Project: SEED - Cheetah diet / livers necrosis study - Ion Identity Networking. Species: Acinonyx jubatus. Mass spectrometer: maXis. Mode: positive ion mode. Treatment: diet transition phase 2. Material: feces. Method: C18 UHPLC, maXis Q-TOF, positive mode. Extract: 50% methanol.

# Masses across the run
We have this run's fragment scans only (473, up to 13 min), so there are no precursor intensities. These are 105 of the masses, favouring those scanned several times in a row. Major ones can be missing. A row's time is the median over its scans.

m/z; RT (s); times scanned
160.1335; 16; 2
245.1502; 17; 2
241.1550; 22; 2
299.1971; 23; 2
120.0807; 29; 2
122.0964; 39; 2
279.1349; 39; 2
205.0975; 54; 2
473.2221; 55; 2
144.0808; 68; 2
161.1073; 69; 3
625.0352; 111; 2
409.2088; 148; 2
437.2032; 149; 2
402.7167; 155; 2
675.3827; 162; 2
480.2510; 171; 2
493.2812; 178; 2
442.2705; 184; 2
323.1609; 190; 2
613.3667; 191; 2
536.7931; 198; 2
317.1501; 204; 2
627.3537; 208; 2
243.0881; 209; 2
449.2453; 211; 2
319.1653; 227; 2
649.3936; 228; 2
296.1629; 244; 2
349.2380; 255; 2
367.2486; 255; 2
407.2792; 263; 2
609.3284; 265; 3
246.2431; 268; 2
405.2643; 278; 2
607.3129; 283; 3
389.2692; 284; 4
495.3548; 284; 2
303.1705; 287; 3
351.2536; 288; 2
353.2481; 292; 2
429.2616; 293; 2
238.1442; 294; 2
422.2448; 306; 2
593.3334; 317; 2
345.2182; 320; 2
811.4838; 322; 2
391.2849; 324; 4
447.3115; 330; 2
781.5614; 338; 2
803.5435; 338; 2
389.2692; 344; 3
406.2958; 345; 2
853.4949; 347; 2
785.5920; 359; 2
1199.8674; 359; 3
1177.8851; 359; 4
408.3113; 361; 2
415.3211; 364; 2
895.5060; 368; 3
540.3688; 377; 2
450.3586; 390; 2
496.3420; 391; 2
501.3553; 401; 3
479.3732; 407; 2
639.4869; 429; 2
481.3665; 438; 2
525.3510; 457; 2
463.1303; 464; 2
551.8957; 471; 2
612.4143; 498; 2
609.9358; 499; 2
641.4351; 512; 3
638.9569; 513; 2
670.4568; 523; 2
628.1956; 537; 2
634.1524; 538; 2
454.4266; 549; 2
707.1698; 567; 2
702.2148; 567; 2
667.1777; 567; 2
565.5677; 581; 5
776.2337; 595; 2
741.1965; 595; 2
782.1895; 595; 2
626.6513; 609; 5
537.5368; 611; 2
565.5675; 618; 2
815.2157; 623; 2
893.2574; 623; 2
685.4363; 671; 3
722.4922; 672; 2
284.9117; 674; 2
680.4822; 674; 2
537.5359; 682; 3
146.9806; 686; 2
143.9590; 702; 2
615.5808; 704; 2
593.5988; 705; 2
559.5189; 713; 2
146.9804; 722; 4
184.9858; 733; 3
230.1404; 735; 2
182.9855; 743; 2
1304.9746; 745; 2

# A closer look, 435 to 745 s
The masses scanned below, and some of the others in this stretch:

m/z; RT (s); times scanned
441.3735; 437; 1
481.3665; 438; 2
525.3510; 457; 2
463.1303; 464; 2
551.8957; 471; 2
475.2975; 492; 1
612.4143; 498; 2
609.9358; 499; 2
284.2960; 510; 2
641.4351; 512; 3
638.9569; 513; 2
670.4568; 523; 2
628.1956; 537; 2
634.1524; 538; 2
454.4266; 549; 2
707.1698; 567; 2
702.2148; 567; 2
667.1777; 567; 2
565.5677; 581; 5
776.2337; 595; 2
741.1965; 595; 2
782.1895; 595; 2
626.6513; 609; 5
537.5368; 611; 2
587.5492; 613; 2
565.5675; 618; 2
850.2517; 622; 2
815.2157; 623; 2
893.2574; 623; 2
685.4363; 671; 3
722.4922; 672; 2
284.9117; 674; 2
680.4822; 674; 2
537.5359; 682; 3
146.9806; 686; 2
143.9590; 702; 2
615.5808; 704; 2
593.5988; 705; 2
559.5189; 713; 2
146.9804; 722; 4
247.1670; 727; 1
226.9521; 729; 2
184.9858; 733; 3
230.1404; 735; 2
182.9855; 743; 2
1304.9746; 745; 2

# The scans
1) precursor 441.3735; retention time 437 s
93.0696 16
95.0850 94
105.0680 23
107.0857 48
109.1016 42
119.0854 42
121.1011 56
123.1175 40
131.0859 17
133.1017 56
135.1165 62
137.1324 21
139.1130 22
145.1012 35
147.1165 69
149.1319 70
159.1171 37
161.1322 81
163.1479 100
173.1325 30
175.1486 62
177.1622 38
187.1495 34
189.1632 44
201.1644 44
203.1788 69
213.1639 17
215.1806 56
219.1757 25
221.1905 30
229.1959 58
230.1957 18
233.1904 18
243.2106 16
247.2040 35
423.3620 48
Fragment formulas: 163.1479 C12H19+, 161.1322 C12H17+, 149.1319 C11H17+, 95.0850 C7H11+. Ion formula C30H49O2+; adduct and structure open. Class: Prenol lipids.

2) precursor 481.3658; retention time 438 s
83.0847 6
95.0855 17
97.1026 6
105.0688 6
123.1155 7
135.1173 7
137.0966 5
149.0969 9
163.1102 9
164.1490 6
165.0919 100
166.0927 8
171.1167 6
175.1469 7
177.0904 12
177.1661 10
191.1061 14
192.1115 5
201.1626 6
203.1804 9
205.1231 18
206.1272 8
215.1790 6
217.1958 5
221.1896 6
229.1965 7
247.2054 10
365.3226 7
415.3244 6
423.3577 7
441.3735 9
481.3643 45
Ion C30H50NaO3+, likely [M+Na]+ of C30H50O3; structure open. A better scan would help confirm this.

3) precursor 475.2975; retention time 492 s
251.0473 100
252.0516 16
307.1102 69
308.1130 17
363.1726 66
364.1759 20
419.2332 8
Assigned product ions: 363.1726 C20H28O4P+, 307.1102 C16H20O4P+, 251.0473 C12H12O4P+. Ion C28H44O4P+, likely [M+H]+ of C28H43O4P; structure open. Class: Organic phosphoric acids and derivatives.

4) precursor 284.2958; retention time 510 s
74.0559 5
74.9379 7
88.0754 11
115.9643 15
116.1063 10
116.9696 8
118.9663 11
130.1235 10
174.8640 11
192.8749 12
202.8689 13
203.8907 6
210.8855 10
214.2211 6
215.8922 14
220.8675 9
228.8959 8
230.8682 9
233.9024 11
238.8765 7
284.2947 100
Reads as inorganic or metal-containing ion.

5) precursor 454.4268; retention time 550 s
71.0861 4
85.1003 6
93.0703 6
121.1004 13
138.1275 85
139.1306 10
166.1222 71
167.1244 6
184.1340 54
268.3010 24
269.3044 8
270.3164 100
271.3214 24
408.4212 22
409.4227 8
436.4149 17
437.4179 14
Assigned product ions: 408.4212 C27H54NO+, 270.3164 C18H40N+, 268.3010 C18H38N+, 184.1340 C10H18NO2+, 166.1222 C10H16NO+, 138.1275 C9H16N+. Tentatively 10-(octadecylamino)-10-oxodecanoic acid, CCCCCCCCCCCCCCCCCCNC(=O)CCCCCCCCC(=O)O or a related isomer (C28H55NO3, [M+H]+). Class: Fatty Acyls.

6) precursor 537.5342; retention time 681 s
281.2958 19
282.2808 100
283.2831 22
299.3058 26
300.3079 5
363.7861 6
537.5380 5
Assigned ions: 299.3058 C18H39N2O+, 281.2958 C18H37N2+. Ion formula C34H69N2O2+; adduct and structure open.

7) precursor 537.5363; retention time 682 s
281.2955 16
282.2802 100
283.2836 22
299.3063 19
Assigned product ions: 299.3063 C18H39N2O+, 282.2802 C18H36NO+, 281.2955 C18H37N2+. Tentatively N-[2-(hexadecanoylamino)ethyl]hexadecanamide, CCCCCCCCCCCCCCCC(=O)NCCNC(=O)CCCCCCCCCCCCCCC or a related isomer (C34H68N2O2, [M+H]+). Class: Fatty Acyls.

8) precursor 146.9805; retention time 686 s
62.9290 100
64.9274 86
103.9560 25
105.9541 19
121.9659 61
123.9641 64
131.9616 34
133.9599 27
Reads as inorganic or metal-containing ion.

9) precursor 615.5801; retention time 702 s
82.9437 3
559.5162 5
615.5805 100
Reads as inorganic or metal-containing ion. A better scan would help confirm this.

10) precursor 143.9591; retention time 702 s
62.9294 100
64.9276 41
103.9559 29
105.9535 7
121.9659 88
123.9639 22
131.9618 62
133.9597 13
Reads as inorganic or metal-containing ion.

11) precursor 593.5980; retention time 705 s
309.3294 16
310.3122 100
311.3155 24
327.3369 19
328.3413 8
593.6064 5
Tentative composition C38H77N2O2+. The call may need more than this one scan.

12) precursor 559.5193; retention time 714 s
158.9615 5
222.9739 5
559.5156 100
Reads as inorganic or metal-containing ion. A better scan would help confirm this.

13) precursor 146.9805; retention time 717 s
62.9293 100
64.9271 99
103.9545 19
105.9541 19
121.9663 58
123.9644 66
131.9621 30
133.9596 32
Reads as inorganic or metal-containing ion.

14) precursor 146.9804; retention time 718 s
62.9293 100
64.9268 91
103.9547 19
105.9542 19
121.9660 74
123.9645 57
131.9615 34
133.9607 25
Reads as inorganic or metal-containing ion.

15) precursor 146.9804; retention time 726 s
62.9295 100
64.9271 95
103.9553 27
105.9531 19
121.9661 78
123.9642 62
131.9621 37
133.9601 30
Reads as inorganic or metal-containing ion.

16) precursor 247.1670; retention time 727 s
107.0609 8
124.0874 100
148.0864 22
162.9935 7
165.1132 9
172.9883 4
Ion formula C12H19N6+; adduct and structure open. This ion alone may not settle the call.

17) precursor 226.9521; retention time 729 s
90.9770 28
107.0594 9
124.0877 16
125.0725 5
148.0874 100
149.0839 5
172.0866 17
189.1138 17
Reads as salt cluster ion. A better scan would help confirm this.

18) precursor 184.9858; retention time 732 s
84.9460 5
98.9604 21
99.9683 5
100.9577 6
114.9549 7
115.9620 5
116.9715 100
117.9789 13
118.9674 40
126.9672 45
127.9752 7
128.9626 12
Reads as inorganic or metal-containing ion.

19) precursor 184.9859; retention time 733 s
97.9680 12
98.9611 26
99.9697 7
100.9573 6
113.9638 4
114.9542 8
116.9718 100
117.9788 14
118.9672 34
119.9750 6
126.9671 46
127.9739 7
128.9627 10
Reads as inorganic or metal-containing ion.

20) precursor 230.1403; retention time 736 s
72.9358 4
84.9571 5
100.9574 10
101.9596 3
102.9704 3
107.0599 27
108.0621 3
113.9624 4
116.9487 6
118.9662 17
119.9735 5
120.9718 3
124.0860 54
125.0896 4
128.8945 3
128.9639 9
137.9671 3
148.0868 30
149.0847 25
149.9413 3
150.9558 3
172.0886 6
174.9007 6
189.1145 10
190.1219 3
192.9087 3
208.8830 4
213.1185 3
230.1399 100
Tentative composition C12H16N5+. A better scan would help confirm this.

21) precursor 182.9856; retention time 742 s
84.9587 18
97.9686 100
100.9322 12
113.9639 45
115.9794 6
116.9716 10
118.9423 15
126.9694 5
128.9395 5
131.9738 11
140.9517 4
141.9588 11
Reads as inorganic or metal-containing ion.

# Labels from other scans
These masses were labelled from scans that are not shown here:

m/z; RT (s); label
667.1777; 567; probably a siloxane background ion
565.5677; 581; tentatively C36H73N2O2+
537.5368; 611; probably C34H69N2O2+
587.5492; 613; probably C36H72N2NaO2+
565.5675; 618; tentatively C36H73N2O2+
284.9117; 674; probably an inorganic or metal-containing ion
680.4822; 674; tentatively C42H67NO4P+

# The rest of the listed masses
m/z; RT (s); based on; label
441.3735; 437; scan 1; C30H49O2+
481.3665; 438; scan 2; probably C30H50O3 [M+Na]+
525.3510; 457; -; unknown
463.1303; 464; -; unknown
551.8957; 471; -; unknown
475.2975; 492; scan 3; probably C28H43O4P [M+H]+
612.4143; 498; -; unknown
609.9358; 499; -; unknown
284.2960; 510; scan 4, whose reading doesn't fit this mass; unknown
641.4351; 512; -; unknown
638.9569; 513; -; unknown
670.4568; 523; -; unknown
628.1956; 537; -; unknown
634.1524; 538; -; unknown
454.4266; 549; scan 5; tentatively 10-(octadecylamino)-10-oxodecanoic acid or an isomer, C28H55NO3 [M+H]+, usually a lab contaminant
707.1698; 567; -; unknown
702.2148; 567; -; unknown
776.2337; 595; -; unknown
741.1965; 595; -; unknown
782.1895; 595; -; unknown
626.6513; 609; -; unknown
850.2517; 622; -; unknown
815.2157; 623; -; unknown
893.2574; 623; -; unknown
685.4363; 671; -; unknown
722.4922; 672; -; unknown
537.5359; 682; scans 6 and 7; tentatively N-[2-(hexadecanoylamino)ethyl]hexadecanamide or an isomer, C34H68N2O2 [M+H]+, usually a lab contaminant
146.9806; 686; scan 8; probably an inorganic or metal-containing ion
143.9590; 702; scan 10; probably an inorganic or metal-containing ion
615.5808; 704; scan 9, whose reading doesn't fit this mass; unknown
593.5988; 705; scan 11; tentatively C38H77N2O2+
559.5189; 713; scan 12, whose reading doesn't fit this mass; unknown
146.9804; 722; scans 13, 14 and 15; probably an inorganic or metal-containing ion
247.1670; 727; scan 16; probably C12H19N6+
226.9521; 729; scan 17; probably a salt cluster ion
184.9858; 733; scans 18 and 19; probably an inorganic or metal-containing ion
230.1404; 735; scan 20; tentatively C12H16N5+
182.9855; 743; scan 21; probably an inorganic or metal-containing ion
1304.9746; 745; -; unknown